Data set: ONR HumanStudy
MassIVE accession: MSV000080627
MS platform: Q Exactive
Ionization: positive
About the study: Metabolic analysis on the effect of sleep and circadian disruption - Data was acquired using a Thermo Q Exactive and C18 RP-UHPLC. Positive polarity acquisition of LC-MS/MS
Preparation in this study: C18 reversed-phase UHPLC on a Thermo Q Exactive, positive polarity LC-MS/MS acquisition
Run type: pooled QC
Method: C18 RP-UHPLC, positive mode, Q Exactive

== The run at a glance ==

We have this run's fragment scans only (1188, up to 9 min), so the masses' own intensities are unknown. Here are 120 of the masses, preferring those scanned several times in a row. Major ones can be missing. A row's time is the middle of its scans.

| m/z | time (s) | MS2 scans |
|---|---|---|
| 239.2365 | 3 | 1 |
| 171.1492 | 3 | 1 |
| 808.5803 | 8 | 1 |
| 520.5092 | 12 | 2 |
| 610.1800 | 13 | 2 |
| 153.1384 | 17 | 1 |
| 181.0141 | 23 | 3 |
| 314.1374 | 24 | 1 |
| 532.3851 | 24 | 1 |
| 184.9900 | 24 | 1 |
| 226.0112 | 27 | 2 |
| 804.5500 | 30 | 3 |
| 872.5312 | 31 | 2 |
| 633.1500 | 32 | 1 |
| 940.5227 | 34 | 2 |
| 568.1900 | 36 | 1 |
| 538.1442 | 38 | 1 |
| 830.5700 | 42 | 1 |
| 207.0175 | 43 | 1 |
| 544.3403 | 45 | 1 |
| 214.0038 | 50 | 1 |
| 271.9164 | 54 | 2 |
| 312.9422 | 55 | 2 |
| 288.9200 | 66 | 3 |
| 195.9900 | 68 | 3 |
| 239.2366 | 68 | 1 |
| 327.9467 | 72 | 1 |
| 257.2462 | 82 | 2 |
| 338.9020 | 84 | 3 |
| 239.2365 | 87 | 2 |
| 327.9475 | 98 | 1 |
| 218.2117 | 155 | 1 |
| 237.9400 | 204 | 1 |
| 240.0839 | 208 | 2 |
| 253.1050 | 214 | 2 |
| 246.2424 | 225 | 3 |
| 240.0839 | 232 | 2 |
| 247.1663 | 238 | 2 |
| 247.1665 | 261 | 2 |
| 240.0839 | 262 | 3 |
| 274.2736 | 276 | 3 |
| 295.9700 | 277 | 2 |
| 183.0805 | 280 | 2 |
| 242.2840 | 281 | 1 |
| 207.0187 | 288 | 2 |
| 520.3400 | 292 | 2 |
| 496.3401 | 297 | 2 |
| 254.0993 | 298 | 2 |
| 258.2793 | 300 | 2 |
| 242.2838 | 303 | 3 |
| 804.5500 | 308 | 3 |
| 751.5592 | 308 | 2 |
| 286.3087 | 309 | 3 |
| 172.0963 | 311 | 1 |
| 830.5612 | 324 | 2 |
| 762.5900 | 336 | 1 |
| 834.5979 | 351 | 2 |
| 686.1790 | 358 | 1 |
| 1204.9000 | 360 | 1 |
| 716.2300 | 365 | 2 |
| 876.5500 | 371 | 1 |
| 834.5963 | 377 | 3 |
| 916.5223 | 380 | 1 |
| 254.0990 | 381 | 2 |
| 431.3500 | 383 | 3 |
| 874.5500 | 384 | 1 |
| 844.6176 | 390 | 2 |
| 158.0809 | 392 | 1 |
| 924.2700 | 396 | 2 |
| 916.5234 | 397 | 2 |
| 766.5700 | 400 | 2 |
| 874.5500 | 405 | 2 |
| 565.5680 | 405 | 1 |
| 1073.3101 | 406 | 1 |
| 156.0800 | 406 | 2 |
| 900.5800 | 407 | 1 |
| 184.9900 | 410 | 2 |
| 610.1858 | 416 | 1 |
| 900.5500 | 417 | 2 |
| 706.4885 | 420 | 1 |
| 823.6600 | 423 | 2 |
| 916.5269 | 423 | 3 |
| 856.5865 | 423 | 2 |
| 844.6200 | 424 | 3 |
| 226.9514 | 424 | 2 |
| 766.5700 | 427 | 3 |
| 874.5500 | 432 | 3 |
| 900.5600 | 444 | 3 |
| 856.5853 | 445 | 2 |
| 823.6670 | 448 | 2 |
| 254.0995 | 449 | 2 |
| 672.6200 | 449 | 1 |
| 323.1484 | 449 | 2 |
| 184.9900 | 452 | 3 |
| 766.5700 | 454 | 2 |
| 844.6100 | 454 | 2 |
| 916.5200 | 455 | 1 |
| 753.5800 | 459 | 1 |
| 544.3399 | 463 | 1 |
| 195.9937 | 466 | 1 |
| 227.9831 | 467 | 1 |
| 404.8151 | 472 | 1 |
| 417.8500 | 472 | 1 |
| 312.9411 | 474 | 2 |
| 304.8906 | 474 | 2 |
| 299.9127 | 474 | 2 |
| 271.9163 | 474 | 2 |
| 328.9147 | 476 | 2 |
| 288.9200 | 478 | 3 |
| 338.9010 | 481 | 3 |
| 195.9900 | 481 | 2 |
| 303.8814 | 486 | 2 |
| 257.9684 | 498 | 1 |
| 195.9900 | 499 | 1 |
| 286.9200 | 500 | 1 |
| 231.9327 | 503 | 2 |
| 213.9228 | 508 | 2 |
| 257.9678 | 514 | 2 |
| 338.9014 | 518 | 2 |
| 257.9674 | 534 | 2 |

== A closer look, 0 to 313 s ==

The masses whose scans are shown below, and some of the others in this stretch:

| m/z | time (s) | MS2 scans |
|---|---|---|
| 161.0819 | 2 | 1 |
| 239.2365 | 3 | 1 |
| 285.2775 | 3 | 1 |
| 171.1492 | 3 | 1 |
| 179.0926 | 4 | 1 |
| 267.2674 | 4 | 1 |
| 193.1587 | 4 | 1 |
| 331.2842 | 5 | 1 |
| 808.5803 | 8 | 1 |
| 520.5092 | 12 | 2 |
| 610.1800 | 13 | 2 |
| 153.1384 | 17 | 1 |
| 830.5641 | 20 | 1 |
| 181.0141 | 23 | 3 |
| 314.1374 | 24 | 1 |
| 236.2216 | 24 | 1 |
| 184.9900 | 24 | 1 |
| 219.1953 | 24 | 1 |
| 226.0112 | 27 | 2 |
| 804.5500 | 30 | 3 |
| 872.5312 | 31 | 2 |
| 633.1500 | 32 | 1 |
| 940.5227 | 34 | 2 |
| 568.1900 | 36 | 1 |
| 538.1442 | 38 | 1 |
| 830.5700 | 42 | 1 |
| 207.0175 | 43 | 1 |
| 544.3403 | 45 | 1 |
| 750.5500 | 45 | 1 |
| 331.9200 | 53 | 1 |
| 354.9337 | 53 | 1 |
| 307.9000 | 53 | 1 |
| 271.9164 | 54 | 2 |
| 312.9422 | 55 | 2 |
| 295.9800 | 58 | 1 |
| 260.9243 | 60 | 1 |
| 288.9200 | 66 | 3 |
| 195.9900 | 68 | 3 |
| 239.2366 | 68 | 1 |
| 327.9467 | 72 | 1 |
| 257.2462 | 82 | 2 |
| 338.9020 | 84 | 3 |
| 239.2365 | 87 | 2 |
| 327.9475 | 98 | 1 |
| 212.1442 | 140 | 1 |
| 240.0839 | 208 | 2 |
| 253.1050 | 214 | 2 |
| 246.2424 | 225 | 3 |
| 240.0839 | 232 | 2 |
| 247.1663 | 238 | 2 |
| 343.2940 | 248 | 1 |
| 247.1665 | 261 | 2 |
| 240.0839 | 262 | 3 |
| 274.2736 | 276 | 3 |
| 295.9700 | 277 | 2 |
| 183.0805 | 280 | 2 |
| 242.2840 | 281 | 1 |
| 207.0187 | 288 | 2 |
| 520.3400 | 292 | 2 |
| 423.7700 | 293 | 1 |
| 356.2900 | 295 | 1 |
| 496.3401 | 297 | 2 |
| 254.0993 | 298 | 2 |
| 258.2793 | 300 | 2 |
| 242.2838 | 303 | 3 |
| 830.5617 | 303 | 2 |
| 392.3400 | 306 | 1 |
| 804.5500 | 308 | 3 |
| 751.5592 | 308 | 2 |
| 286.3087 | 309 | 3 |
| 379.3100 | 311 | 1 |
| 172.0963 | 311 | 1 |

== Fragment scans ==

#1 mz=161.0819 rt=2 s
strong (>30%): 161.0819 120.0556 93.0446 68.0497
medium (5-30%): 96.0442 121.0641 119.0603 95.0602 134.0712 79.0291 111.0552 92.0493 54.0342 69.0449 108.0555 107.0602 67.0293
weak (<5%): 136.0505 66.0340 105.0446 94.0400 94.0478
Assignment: Composition C8H9N4+; not identified further.

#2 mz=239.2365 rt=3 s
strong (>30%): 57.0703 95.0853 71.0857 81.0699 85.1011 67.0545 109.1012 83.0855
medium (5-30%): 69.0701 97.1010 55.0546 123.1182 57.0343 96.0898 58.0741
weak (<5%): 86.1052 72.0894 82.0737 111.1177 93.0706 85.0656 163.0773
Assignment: Composition C16H31O+; not identified further.

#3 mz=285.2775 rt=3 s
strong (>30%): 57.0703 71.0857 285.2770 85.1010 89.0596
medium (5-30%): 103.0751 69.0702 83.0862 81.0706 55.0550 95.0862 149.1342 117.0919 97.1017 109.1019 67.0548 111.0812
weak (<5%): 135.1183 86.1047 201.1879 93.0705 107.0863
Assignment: Tentatively stearic acid, CCCCCCCCCCCCCCCCCC(=O)O or a related isomer (C18H36O2, [M+H]+).

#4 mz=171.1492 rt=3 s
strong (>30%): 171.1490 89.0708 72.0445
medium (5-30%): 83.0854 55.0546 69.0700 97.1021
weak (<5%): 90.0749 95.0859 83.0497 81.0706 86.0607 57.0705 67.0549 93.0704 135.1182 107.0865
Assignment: Ion C9H19N2O+, likely [M+H]+ of C9H18N2O; structure open.
Candidates for C9H18N2O [M+H]+, with the chance of each:
  3-Cyclohexyl-1,1-dimethylurea, CN(C)C(=O)NC1CCCCC1 (0.43)
  something else (0.57)

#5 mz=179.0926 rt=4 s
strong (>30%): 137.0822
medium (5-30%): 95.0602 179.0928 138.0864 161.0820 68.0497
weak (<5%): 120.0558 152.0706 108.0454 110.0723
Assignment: Composition C8H11N4O+; not identified further.

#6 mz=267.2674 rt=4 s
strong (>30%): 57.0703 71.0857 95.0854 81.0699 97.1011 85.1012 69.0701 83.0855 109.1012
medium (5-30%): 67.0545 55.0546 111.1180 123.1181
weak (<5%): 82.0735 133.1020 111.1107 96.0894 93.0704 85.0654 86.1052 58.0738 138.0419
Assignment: Comes out with scan 3, and the two masses fit one molecule, C18H36O2, as [M+H]+ there and [M+H-H2O]+ here. That would make the ion C18H35O+.

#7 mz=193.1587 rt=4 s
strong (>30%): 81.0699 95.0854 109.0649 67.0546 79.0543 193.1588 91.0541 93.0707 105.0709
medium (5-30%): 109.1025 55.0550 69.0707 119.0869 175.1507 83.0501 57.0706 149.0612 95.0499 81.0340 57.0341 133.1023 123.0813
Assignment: Composition C13H21O+; not identified further.

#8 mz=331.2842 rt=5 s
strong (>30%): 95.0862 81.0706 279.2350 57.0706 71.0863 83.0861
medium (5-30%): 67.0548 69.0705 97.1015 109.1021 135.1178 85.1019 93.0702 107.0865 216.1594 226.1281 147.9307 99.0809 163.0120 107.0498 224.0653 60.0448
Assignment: Composition C19H39O4+; not identified further.

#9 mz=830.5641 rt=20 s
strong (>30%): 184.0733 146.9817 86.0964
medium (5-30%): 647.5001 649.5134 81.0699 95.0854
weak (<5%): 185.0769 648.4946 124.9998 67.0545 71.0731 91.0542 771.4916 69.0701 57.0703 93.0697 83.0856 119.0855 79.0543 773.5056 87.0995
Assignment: Composition C46H82NNaO8P+; not identified further. Class: Glycerophospholipids.

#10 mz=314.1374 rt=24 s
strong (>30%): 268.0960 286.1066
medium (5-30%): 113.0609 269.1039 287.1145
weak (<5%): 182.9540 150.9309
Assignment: Losses from the precursor: C2H4 to 286.1066, C2H6O to 268.0960. Likely Coumarin 314, CCOC(=O)c1cc2cc3c4c(c2oc1=O)CCCN4CCC3 or a close isomer (C18H19NO4, [M+H]+). Class: Coumarins and derivatives.
Candidates for C18H19NO4 [M+H]+, with the chance of each:
  Coumarin 314, CCOC(=O)c1cc2cc3c4c(c2oc1=O)CCCN4CCC3 (0.43)
  something else (0.57)

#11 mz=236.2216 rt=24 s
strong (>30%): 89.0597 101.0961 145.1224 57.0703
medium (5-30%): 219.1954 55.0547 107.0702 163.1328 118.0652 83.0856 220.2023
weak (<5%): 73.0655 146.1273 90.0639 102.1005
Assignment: Losses from the precursor: NH3 to 219.1954. Likely 1-[2-(2-butoxyethoxy)ethoxy]butane, CCCCOCCOCCOCCCC (C12H26O3, [M+NH4]+).
Candidates for C12H26O3 [M+NH4]+, with the chance of each:
  1-[2-(2-butoxyethoxy)ethoxy]butane, CCCCOCCOCCOCCCC (0.78)
  something else (0.22)

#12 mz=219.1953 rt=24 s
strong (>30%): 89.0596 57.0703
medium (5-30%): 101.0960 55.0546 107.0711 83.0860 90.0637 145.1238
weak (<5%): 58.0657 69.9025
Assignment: Appears at about the same time as scan 11, and the two masses fit one molecule, C12H26O3, as [M+NH4]+ there and [M+H]+ here. The ion is then C12H27O3+.

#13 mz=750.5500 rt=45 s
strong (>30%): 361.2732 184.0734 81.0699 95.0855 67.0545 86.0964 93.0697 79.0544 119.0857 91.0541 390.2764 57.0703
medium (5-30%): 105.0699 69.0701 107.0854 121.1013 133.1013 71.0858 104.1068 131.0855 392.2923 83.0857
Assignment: No confident formula. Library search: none.

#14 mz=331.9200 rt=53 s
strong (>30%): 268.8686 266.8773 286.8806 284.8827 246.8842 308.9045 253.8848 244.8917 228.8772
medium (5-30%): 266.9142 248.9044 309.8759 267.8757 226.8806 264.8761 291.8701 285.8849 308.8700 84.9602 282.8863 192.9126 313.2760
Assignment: Reads as inorganic or metal-containing ion.

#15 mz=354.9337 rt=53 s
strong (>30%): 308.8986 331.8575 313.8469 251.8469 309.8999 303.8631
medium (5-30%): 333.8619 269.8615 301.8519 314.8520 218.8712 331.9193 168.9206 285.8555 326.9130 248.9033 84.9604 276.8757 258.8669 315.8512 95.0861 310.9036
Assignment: Reads as inorganic or metal-containing ion.

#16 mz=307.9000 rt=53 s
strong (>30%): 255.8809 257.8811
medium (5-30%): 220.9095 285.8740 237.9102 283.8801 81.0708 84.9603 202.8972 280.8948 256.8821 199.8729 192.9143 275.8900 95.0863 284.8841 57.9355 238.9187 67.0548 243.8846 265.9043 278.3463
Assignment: Reads as inorganic or metal-containing ion.

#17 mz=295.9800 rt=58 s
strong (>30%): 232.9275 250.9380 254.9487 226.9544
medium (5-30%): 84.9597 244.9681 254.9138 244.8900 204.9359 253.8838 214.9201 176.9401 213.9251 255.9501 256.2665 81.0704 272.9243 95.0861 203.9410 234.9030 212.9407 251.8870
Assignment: Reads as inorganic or metal-containing ion.

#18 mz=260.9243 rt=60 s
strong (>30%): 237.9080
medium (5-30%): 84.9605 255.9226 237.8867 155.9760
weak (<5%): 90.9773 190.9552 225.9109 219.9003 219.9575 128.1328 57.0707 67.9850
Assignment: Reads as inorganic or metal-containing ion.

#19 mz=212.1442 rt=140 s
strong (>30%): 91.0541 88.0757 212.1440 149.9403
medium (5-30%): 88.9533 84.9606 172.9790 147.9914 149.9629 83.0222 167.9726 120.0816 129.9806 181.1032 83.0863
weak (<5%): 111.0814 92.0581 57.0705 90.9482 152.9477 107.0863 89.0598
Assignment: Composition C15H18N+; not identified further. Some main peaks are unassigned, so the spectrum may be mixed.

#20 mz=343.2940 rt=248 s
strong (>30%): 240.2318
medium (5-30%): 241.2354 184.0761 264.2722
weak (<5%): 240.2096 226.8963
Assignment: Composition C19H39N2O3+; not identified further. Class: Carboxylic acids and derivatives.

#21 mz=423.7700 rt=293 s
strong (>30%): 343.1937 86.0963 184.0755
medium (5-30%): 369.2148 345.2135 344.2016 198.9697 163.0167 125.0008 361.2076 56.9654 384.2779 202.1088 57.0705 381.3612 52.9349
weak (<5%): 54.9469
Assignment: No confident formula. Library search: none.

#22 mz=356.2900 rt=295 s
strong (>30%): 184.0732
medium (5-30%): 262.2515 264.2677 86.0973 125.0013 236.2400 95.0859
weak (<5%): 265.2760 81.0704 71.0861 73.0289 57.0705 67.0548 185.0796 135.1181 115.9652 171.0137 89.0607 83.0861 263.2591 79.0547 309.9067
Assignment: No confident formula. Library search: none.

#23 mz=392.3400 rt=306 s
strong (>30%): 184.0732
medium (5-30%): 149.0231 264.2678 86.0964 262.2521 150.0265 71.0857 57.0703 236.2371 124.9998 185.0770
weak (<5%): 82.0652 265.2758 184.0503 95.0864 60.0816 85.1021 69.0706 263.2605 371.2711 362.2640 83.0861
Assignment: No confident formula. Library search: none.

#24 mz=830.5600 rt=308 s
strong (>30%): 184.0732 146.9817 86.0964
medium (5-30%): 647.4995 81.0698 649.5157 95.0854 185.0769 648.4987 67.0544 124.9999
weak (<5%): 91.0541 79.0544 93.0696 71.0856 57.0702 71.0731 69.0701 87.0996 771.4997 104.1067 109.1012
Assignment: Composition C46H82NNaO8P+; not identified further. Class: Glycerophospholipids.

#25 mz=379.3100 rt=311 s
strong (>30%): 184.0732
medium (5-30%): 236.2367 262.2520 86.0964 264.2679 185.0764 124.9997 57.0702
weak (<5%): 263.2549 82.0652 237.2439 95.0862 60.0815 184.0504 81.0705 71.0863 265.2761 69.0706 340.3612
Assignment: No confident formula. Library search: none.

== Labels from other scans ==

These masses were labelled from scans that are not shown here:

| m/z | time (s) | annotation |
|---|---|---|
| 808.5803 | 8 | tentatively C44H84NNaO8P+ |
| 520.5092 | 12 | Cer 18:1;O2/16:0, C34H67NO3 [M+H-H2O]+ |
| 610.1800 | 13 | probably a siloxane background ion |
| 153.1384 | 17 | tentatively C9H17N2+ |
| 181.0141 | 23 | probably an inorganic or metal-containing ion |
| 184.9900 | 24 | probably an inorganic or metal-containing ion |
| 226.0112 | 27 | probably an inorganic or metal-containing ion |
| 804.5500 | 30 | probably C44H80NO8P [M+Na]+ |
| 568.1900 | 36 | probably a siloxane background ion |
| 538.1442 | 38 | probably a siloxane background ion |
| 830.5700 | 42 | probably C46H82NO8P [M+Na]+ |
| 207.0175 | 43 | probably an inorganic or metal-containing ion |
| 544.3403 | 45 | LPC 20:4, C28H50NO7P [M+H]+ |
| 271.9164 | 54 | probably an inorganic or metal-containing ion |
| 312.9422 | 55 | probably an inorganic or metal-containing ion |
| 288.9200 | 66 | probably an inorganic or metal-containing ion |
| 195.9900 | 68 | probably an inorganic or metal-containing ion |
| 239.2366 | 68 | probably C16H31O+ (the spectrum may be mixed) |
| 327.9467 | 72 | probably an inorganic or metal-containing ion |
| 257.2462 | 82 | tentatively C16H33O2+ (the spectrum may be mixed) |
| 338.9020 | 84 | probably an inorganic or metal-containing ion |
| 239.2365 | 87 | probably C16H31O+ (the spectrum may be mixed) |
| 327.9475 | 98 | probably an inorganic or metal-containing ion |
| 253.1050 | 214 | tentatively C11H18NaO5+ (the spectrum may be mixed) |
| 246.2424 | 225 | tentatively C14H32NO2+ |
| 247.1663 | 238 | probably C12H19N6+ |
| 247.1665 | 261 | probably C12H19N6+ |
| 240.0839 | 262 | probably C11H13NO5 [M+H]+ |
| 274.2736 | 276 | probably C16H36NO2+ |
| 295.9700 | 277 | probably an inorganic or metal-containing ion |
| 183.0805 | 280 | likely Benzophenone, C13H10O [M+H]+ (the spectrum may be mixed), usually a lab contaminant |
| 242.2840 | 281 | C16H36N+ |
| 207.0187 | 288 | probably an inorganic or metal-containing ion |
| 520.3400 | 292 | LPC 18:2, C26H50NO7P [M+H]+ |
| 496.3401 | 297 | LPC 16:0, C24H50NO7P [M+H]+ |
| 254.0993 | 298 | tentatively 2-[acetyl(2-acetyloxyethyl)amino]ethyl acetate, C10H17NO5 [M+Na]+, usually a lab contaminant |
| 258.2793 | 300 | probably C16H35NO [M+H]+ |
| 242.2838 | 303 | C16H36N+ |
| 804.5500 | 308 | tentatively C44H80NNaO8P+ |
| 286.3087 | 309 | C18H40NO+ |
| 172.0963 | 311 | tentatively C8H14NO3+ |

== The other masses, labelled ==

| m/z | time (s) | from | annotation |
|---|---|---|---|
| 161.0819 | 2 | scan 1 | C8H9N4+ |
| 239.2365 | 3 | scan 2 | C16H31O+ |
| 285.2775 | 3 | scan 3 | tentatively stearic acid or an isomer, C18H36O2 [M+H]+ |
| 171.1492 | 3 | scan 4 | probably C9H18N2O [M+H]+ |
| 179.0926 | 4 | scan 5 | C8H11N4O+ |
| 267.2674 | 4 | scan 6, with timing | probably [M+H-H2O]+ of the molecule that gives 285.2775 (tentatively stearic acid or an isomer) |
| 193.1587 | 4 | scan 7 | C13H21O+ |
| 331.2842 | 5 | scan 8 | C19H39O4+ |
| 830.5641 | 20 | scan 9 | C46H82NNaO8P+ |
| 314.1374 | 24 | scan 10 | likely Coumarin 314 or an isomer, C18H19NO4 [M+H]+, usually a lab contaminant |
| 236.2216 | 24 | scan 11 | likely 1-[2-(2-butoxyethoxy)ethoxy]butane, C12H26O3 [M+NH4]+, usually a lab contaminant |
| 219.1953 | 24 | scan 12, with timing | probably [M+H]+ of the molecule that gives 236.2216 (likely 1-[2-(2-butoxyethoxy)ethoxy]butane), usually a lab contaminant |
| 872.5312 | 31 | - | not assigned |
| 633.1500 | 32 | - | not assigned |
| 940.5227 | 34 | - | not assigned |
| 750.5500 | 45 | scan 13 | not assigned |
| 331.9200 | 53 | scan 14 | probably an inorganic or metal-containing ion |
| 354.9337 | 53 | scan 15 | probably an inorganic or metal-containing ion |
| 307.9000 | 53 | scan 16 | probably an inorganic or metal-containing ion |
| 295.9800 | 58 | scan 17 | probably an inorganic or metal-containing ion |
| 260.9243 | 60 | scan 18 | probably an inorganic or metal-containing ion |
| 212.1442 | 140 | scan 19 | probably C15H18N+ (the spectrum may be mixed) |
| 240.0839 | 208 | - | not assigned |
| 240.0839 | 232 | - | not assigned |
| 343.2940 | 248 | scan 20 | C19H39N2O3+ |
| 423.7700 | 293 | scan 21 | not assigned |
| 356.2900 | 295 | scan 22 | not assigned |
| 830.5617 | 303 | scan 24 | C46H82NNaO8P+ |
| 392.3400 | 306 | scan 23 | not assigned |
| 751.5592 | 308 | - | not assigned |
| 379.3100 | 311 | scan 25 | not assigned |

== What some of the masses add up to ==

- At 3 s, 2 masses probably come from one molecule, tentatively stearic acid or an isomer (C18H36O2): 285.2775 [M+H]+ and 267.2674 [M+H-H2O]+.
- At 24 s, 2 masses probably come from one molecule, likely 1-[2-(2-butoxyethoxy)ethoxy]butane (C12H26O3), usually a lab contaminant: 236.2216 [M+NH4]+ and 219.1953 [M+H]+.